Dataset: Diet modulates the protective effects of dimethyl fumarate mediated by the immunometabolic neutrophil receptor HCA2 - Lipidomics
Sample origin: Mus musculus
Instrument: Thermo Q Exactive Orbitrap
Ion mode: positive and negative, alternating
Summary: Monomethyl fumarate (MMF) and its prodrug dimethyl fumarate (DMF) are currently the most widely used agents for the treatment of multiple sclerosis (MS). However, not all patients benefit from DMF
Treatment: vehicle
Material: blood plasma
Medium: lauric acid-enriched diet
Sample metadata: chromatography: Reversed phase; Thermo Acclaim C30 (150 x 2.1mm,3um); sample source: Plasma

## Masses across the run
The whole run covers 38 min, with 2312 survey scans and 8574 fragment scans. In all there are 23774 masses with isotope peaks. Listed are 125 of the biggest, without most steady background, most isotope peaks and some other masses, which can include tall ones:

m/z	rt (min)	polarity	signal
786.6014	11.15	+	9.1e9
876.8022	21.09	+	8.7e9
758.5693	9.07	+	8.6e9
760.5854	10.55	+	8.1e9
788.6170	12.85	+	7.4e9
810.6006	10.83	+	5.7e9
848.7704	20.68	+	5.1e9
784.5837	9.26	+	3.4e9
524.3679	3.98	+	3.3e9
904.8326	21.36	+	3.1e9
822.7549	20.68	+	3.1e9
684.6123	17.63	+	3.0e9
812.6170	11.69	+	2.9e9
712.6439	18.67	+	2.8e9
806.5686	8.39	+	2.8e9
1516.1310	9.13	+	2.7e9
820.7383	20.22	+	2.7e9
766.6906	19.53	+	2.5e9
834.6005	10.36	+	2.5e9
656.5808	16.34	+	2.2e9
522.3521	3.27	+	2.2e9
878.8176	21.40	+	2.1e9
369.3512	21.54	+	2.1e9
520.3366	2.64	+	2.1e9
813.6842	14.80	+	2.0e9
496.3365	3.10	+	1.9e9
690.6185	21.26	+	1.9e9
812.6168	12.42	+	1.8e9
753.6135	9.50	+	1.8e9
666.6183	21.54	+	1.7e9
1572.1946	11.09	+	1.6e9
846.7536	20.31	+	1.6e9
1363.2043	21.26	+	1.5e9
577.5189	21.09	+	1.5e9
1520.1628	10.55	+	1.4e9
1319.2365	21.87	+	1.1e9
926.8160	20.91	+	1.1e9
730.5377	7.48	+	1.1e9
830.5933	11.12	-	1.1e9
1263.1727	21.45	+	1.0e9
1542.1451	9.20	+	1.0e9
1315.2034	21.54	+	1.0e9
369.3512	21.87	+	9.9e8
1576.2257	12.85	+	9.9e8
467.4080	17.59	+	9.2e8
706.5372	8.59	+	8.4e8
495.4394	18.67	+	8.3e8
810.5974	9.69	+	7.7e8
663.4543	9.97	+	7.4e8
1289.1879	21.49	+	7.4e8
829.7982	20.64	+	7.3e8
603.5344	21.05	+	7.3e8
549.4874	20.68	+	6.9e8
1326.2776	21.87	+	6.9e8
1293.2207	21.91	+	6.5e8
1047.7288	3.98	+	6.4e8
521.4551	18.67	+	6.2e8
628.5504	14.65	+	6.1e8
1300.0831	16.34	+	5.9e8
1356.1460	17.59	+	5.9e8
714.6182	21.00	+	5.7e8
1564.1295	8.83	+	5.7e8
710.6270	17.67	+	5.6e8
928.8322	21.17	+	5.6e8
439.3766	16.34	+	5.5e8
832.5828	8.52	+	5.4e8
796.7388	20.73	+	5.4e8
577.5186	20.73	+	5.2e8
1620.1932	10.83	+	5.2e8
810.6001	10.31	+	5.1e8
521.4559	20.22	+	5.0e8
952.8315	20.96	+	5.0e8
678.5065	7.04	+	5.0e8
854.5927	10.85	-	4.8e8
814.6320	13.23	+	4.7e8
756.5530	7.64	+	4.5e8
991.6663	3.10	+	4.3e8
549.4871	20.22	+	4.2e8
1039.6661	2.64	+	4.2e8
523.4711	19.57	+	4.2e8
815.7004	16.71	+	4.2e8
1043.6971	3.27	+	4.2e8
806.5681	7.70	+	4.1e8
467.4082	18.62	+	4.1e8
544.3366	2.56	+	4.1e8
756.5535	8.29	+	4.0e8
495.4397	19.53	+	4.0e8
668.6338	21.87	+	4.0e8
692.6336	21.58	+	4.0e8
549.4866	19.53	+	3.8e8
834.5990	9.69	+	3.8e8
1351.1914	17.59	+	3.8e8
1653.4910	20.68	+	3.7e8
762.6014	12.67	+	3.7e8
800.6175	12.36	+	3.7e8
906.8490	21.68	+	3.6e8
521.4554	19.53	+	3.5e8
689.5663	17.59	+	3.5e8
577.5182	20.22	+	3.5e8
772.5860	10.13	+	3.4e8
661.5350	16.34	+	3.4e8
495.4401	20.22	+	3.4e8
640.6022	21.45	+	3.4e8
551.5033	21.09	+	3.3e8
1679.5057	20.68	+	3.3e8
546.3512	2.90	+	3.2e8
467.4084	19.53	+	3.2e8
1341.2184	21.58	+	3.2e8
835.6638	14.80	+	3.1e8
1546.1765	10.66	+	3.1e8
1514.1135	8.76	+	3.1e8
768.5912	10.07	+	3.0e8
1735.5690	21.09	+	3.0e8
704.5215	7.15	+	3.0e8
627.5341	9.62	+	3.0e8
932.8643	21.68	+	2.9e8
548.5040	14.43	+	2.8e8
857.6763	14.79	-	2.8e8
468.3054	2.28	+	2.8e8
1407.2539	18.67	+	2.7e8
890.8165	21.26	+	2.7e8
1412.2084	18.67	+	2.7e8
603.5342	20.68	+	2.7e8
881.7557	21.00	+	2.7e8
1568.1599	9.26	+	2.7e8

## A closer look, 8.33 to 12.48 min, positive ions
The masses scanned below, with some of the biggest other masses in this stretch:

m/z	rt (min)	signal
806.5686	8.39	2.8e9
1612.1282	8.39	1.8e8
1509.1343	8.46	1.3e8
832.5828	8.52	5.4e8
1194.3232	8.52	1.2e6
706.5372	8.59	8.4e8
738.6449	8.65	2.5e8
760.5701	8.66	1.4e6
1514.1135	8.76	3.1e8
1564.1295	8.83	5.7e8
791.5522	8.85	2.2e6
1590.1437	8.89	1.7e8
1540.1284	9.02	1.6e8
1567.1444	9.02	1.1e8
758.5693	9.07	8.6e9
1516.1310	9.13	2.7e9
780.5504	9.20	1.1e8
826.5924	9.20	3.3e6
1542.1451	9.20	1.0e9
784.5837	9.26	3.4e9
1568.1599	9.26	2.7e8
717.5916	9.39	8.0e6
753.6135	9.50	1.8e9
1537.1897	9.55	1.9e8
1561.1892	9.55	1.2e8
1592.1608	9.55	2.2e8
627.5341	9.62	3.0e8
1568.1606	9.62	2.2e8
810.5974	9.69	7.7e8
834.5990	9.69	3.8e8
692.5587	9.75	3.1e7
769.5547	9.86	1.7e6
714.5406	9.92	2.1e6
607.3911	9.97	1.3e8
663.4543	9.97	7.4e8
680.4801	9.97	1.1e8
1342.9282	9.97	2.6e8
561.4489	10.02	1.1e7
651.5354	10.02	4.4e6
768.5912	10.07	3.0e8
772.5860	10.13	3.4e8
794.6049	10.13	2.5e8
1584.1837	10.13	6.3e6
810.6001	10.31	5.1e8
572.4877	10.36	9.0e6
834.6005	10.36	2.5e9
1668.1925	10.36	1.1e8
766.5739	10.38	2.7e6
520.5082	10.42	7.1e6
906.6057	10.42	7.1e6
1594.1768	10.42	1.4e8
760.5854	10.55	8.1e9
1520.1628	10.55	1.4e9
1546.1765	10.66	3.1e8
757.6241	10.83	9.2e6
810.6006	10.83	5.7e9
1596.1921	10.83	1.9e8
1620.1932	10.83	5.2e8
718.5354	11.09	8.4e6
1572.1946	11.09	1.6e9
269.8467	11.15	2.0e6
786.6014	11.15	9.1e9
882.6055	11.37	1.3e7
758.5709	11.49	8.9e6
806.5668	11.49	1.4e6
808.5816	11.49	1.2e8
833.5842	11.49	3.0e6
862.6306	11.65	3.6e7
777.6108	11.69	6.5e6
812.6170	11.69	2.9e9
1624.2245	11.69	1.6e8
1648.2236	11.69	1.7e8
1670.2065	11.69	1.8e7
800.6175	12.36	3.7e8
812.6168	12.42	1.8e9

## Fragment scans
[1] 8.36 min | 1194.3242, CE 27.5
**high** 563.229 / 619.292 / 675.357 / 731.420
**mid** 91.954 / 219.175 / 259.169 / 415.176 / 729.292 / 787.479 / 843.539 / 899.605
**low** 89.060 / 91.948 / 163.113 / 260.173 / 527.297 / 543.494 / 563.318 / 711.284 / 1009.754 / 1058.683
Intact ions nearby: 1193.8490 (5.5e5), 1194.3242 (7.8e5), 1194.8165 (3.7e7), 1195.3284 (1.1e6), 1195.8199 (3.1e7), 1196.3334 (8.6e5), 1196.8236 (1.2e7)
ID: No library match. Formula: undetermined. Small ions: 163.113 C11H15O+, 89.060 C4H9O2+. The spectrum may be mixed.

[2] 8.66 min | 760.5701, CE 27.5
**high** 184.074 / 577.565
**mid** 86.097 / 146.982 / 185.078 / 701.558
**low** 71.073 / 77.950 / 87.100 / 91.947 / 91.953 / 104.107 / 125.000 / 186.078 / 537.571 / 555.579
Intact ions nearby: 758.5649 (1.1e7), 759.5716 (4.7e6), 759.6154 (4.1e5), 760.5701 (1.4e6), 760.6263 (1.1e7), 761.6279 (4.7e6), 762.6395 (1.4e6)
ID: Best ion formula, uncertain: C42H81NO8P+. The selected precursor is its M+2 isotope peak. The spectrum may be mixed.

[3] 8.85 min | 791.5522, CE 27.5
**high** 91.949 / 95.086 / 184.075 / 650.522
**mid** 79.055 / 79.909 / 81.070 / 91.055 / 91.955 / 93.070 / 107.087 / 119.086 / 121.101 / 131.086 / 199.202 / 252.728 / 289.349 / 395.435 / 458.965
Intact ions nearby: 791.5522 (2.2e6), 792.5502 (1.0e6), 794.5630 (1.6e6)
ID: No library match. Formula: undetermined. Small ions: 131.086 C10H11+, 119.086 C9H11+, 107.087 C8H11+, 95.086 C7H11+, 93.070 C7H9+, 91.055 C7H7+, 81.070 C6H9+, 79.055 C6H7+. Commonly read as 91.055 (benzyl or tropylium), though other structures fit.

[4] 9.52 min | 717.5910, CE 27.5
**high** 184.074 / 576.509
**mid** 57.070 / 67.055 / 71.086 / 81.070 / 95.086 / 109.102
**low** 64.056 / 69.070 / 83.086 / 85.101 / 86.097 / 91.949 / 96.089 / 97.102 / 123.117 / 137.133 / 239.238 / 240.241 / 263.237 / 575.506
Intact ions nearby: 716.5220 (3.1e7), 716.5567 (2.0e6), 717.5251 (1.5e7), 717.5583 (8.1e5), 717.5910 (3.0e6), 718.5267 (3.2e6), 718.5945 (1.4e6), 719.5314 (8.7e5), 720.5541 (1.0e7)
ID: The ion is C40H82N2O6P+. Confidence 0.91. Likely class: Sphingolipids. The spectrum may be mixed.
Peak assignments:
  239.238: C16H31O+
  184.074: C5H15NO4P+
  123.117: C9H15+
  109.102: C8H13+
  97.102: C7H13+
  95.086: C7H11+
  85.101: C6H13+
  83.086: C6H11+
  81.070: C6H9+
  71.086: C5H11+
  69.070: C5H9+
  67.055: C5H7+
  57.070: C4H9+

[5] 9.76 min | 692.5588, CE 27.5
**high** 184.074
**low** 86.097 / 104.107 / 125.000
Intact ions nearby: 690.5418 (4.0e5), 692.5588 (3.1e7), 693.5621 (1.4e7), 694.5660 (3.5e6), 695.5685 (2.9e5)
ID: Lipid PC O-30:0 (C38H78NO7P, [M+H]+); chains and positions are not fixed. Confidence 0.96.
Peak assignments:
  184.074: C5H15NO4P+

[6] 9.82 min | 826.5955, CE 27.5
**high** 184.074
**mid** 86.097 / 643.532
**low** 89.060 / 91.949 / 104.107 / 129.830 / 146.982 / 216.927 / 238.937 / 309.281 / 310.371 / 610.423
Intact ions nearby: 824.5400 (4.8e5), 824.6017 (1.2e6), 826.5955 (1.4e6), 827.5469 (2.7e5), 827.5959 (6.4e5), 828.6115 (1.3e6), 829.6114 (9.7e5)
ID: Tentatively the lipid PC 38:4;O (C46H84NO9P, [M+H]+). This spectrum alone may not be enough to confirm it. Confidence 0.63.
Peak assignments:
  643.532: C41H71O5+
  184.074: C5H15NO4P+
  86.097: C5H12N+

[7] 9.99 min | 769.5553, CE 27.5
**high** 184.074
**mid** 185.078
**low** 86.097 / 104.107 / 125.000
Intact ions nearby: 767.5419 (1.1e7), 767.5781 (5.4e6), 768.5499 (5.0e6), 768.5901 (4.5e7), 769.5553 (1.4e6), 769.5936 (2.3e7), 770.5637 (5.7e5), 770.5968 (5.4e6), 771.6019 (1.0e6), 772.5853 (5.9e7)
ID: Tentatively the lipid PC 34:5 (C42H74NO8P, [M+NH4]+). A better scan would help confirm this. Confidence 0.66. The spectrum may be mixed.
Peak assignments:
  184.074: C5H15NO4P+
  86.097: C5H12N+

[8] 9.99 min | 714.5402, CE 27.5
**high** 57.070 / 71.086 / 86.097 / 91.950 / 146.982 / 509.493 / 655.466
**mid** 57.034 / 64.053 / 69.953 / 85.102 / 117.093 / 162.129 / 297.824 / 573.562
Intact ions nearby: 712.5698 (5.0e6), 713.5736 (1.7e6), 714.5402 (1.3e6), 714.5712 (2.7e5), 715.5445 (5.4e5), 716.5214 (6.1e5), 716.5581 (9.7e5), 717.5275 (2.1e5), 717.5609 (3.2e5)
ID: Best ion formula, uncertain: C38H78NNaO7P+. This spectrum alone may not be enough to confirm it. Confidence 0.74.
Peak assignments:
  655.466: C35H69NaO7P+ (loss of C3H9N)
  573.562: C37H74NaO2+
  509.493: C33H65O3+
  162.129: C11H16N+
  146.982: C2H5NaO4P+
  117.093: C6H13O2+
  86.097: C5H12N+
  85.102: C6H13+
  71.086: C5H11+
  57.070: C4H9+
  57.034: C3H5O+

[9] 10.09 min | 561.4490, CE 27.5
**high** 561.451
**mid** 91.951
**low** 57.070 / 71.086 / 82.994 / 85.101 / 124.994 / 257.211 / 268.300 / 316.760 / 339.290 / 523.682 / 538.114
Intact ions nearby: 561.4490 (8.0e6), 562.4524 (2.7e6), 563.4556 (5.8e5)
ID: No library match. Formula: undetermined. Small ions: 85.101 C6H13+, 71.086 C5H11+, 57.070 C4H9+.

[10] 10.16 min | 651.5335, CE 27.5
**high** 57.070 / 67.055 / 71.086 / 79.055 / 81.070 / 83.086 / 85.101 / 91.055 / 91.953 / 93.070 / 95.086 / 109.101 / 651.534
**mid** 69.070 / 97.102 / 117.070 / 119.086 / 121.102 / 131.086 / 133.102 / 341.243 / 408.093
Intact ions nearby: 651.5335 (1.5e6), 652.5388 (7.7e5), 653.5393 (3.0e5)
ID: Best ion formula, uncertain: C43H71O4+.
Peak assignments:
  651.534: C43H71O4+ precursor
  133.102: C10H13+
  131.086: C10H11+
  121.102: C9H13+
  119.086: C9H11+
  117.070: C9H9+
  109.101: C8H13+
  97.102: C7H13+
  95.086: C7H11+
  93.070: C7H9+
  91.055: C7H7+
  85.101: C6H13+
  83.086: C6H11+
  81.070: C6H9+
  79.055: C6H7+
  71.086: C5H11+
  69.070: C5H9+
  67.055: C5H7+
  57.070: C4H9+

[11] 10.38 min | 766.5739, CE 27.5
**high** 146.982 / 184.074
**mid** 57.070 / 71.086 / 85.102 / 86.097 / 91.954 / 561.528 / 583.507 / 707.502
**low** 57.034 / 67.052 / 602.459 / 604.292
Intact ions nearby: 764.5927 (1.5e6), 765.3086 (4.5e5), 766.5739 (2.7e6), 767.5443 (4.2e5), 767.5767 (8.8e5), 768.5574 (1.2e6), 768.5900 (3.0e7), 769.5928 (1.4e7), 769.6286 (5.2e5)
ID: Best ion formula, uncertain: C44H81NO7P+. Confidence 0.79. Likely class: Glycerophospholipids.
Peak assignments:
  707.502: C41H72O7P+ (loss of C3H9N)
  602.459: C33H65NO6P+
  561.528: C37H69O3+
  184.074: C5H15NO4P+
  86.097: C5H12N+
  85.102: C6H13+
  71.086: C5H11+
  57.070: C4H9+
  57.034: C3H5O+

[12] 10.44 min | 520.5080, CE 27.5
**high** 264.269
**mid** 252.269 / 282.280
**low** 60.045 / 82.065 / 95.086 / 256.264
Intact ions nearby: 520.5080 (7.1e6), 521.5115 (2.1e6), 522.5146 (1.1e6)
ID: ceramide; Cer 18:1;O2/16:0; C34H67NO3; [M+H-H2O]+.
Peak assignments:
  282.280: C18H36NO+
  264.269: C18H34N+
  252.269: C17H34N+

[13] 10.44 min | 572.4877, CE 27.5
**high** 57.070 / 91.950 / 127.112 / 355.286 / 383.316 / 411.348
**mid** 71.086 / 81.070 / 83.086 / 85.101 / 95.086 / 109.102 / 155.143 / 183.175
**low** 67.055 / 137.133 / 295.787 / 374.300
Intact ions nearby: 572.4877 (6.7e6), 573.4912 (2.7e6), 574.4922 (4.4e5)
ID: Level 3: TG 30:0 | C33H62O6 | [M+NH4]+.
Peak assignments:
  411.348: C25H47O4+
  383.316: C23H43O4+
  355.286: C21H39O4+
  183.175: C12H23O+
  155.143: C10H19O+
  137.133: C10H17+
  127.112: C8H15O+
  109.102: C8H13+
  95.086: C7H11+
  85.101: C6H13+
  83.086: C6H11+
  81.070: C6H9+
  71.086: C5H11+
  67.055: C5H7+
  57.070: C4H9+

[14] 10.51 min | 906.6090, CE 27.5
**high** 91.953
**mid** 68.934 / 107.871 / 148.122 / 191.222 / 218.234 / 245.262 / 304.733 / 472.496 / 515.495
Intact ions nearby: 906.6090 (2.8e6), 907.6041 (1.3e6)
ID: Best ion formula, uncertain: C47H89NO13P+. Another ion of the same compound would help confirm this. Some main peaks are unassigned, so the spectrum may be mixed.

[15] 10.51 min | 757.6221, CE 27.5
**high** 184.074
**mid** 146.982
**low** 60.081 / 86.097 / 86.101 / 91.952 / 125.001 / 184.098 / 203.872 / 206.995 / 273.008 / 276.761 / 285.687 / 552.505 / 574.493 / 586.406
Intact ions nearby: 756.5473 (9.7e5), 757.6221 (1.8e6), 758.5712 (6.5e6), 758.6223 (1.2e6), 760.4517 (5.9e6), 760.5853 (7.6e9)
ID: Lipid SM 38:2;O2 (C43H85N2O6P, [M+H]+); chains and positions are not fixed. Confidence 0.93.
Peak assignments:
  184.074: C5H15NO4P+
  86.097: C5H12N+

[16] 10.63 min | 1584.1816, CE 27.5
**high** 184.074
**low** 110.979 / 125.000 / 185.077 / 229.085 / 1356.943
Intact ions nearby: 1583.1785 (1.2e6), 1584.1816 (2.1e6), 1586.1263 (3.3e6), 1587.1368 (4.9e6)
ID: Probably PC O-38:6, C46H82NO7P, as [2M+H]+. Another ion of the same compound would help confirm this. Confidence 0.78.
Peak assignments:
  1356.943: C78H136NO13P2+
  184.074: C5H15NO4P+

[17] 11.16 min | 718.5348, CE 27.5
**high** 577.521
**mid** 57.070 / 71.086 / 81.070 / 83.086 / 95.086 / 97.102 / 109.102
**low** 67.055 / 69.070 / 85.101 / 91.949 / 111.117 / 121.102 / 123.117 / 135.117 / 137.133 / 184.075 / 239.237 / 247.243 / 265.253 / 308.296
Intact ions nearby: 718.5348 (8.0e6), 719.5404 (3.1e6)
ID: [M+H]+ of PE 34:1, C39H76NO8P (rule-based lipid annotation).
Peak assignments:
  577.521: C37H69O4+
  308.296: C20H38NO+
  265.253: C18H33O+
  239.237: C16H31O+
  137.133: C10H17+
  135.117: C10H15+
  123.117: C9H15+
  121.102: C9H13+
  111.117: C8H15+
  109.102: C8H13+
  97.102: C7H13+
  95.086: C7H11+
  85.101: C6H13+
  83.086: C6H11+
  81.070: C6H9+
  71.086: C5H11+
  69.070: C5H9+
  67.055: C5H7+
  57.070: C4H9+

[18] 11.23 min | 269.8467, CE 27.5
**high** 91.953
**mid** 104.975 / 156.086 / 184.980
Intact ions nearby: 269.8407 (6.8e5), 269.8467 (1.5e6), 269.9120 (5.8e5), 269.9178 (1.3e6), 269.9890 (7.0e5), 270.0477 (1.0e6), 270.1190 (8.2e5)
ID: Reads as inorganic or metal-containing ion. Confidence 0.65. The spectrum may be mixed.

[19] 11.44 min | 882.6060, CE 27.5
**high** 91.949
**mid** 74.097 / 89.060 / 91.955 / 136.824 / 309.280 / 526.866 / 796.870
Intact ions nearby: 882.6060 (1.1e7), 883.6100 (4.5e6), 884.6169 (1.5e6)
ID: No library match. Formula: undetermined. Small ions: 89.060 C4H9O2+, 74.097 C4H12N+. Commonly read as 89.060 (polyethylene glycol unit), though other structures fit.

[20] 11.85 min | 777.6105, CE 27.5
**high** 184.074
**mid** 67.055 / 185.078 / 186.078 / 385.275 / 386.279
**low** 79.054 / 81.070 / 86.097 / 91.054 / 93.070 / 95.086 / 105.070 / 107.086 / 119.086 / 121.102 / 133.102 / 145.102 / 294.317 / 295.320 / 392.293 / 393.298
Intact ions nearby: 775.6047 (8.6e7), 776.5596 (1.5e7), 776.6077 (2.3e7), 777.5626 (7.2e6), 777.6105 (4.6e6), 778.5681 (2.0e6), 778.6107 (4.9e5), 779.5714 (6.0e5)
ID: The ion is C42H86N2O8P+. Another ion of the same compound would help confirm this. Confidence 0.96.
Peak assignments:
  294.317: C20H40N+
  184.074: C5H15NO4P+
  133.102: C10H13+
  119.086: C9H11+
  107.086: C8H11+
  105.070: C8H9+
  95.086: C7H11+
  93.070: C7H9+
  91.054: C7H7+
  81.070: C6H9+
  79.054: C6H7+
  67.055: C5H7+

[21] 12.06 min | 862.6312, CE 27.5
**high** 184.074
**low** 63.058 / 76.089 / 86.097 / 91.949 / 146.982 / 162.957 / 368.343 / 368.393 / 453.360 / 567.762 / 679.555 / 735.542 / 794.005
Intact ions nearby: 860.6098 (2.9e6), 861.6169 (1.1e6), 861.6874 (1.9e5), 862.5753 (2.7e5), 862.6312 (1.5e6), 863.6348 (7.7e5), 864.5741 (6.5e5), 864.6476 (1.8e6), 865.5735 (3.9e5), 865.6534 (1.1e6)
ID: C50H89NO8P+; most likely C50H88NO8P as [M+H]+. No structure assigned. Confidence 0.89.
Peak assignments:
  184.074: C5H15NO4P+
  86.097: C5H12N+

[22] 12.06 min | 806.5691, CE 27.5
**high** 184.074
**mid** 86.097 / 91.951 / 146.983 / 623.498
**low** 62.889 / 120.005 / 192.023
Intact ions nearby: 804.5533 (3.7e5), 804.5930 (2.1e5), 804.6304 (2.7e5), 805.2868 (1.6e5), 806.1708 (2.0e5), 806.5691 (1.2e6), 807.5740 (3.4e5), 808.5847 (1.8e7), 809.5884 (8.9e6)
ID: Best ion formula, uncertain: C44H82NNaO8P+. Confidence 0.60. Likely class: Glycerophospholipids.
Peak assignments:
  146.983: C2H5NaO4P+
  86.097: C5H12N+

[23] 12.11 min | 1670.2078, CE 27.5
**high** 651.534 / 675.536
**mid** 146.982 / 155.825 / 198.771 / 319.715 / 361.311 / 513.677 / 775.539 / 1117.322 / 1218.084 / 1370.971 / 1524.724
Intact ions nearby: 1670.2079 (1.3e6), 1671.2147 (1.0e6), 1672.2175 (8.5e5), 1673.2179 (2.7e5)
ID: The ion is C94H172N2NaO16P2+. Another ion of the same compound would help confirm this. Some main peaks are unassigned, so the spectrum may be mixed.

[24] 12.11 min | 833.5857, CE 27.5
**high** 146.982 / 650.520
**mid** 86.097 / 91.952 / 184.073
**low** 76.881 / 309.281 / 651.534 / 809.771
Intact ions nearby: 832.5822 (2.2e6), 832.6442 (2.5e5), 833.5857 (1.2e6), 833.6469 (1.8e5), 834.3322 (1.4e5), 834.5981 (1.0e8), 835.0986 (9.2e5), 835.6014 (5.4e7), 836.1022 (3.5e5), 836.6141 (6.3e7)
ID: Probably PC 38:4, C46H84NO8P, as [M+Na]+. The selected precursor is its M+1 isotope peak. Confidence 0.76.

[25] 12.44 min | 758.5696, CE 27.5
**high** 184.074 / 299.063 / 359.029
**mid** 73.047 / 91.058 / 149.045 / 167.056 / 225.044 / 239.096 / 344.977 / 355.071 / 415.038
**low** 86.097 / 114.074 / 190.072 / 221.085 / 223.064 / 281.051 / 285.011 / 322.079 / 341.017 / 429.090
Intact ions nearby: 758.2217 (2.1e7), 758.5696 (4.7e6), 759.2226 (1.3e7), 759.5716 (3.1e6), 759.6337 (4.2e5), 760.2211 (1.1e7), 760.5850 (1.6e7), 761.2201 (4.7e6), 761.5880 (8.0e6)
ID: Best ion formula, uncertain: C42H81NO8P+. The spectrum may be mixed.

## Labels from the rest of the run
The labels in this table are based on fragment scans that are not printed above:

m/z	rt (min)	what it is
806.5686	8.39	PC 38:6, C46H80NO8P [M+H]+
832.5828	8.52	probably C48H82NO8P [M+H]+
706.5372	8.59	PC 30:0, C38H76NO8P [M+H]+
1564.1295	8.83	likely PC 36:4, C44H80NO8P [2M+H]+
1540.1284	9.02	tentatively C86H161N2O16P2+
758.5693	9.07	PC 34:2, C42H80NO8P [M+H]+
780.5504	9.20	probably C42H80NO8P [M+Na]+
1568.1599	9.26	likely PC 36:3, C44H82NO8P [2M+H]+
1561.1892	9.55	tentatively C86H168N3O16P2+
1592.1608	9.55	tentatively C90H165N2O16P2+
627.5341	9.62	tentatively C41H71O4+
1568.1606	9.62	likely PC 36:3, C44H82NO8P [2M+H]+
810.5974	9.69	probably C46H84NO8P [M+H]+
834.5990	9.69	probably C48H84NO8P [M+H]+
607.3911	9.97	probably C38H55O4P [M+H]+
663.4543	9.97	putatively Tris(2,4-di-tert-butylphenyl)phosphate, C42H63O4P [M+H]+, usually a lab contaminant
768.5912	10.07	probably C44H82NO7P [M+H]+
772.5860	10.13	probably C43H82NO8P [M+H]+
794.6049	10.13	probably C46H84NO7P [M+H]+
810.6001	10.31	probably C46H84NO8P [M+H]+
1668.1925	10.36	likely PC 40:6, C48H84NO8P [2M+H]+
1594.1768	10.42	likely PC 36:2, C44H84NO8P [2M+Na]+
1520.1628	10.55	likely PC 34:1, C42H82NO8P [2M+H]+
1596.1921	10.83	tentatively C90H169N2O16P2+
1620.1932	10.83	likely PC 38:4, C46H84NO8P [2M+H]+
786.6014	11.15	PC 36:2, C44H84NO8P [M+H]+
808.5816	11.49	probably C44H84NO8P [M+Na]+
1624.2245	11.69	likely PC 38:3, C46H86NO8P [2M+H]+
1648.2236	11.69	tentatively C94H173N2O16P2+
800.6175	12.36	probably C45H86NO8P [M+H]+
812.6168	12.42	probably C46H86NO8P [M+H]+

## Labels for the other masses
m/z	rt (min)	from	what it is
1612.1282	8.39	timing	probably [2M+H]+ of the molecule that gives 806.5686 (PC 38:6)
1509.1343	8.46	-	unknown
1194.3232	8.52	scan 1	unknown
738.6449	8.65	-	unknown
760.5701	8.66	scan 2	perhaps an isotope peak of C42H81NO8P+
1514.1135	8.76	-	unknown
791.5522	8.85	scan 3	unknown
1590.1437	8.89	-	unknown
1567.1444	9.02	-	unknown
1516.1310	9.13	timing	probably [2M+H]+ of the molecule that gives 758.5693 (PC 34:2)
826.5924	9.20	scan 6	tentatively PC 38:4;O, C46H84NO9P [M+H]+
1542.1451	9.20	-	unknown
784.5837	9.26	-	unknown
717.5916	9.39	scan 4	C40H82N2O6P+ (the spectrum may be mixed)
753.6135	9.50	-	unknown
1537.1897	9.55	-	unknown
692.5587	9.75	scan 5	PC O-30:0, C38H78NO7P [M+H]+
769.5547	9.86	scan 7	tentatively PC 34:5, C42H74NO8P [M+NH4]+ (the spectrum may be mixed)
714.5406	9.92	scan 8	tentatively C38H78NNaO7P+
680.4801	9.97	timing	probably [M+NH4]+ of the molecule that gives 663.4543 (putatively Tris(2,4-di-tert-butylphenyl)phosphate), usually a lab contaminant
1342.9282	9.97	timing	probably [2M+NH4]+ of the molecule that gives 663.4543 (putatively Tris(2,4-di-tert-butylphenyl)phosphate), usually a lab contaminant
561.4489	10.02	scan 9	unknown
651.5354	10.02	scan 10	tentatively C43H71O4+
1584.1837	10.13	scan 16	likely PC O-38:6, C46H82NO7P [2M+H]+
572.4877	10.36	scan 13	TG 30:0, C33H62O6 [M+NH4]+
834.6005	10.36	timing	probably [M+H]+ of the molecule that gives 1668.1925 (likely PC 40:6)
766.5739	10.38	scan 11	tentatively C44H81NO7P+
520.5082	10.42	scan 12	Cer 18:1;O2/16:0, C34H67NO3 [M+H-H2O]+
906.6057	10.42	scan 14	tentatively C47H89NO13P+ (the spectrum may be mixed)
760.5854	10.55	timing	probably [M+H]+ of the molecule that gives 1520.1628 (likely PC 34:1)
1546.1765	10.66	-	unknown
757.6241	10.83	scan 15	SM 38:2;O2, C43H85N2O6P [M+H]+
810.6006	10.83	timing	probably [M+H]+ of the molecule that gives 1620.1932 (likely PC 38:4)
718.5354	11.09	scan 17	PE 34:1, C39H76NO8P [M+H]+
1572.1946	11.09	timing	probably [2M+H]+ of the molecule that gives 786.6014 (PC 36:2)
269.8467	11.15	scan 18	probably an inorganic or metal-containing ion
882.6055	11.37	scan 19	unknown
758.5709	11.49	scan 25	tentatively C42H81NO8P+ (the spectrum may be mixed)
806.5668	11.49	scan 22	tentatively C44H82NNaO8P+
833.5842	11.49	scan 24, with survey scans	probably an isotope peak of 832.5808
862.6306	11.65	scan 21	probably C50H88NO8P [M+H]+
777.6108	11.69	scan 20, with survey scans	probably an isotope peak of 774.6011, and not the ion that its scan alone suggests
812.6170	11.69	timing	probably [M+H]+ of the molecule that gives 1624.2245 (likely PC 38:3)
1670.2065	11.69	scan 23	probably C94H172N2NaO16P2+ (the spectrum may be mixed)

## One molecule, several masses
- At 8.39 min, 2 masses probably come from one molecule, PC 38:6 (C46H80NO8P): 806.5686 [M+H]+ and 1612.1282 [2M+H]+.
- At 9.07 min, 2 masses probably come from one molecule, PC 34:2 (C42H80NO8P): 758.5693 [M+H]+ and 1516.1310 [2M+H]+.
- At 9.97 min, 3 masses probably come from one molecule, putatively Tris(2,4-di-tert-butylphenyl)phosphate (C42H63O4P), usually a lab contaminant: 663.4543 [M+H]+, 680.4801 [M+NH4]+ and 1342.9282 [2M+NH4]+.
- At 10.36 min, 2 masses probably come from one molecule, likely PC 40:6 (C48H84NO8P): 1668.1925 [2M+H]+ and 834.6005 [M+H]+.
- At 10.55 min, 2 masses probably come from one molecule, likely PC 34:1 (C42H82NO8P): 1520.1628 [2M+H]+ and 760.5854 [M+H]+.
- At 10.83 min, 2 masses probably come from one molecule, likely PC 38:4 (C46H84NO8P): 1620.1932 [2M+H]+ and 810.6006 [M+H]+.
- At 11.15 min, 2 masses probably come from one molecule, PC 36:2 (C44H84NO8P): 786.6014 [M+H]+ and 1572.1946 [2M+H]+.
- At 11.69 min, 2 masses probably come from one molecule, likely PC 38:3 (C46H86NO8P): 1624.2245 [2M+H]+ and 812.6170 [M+H]+.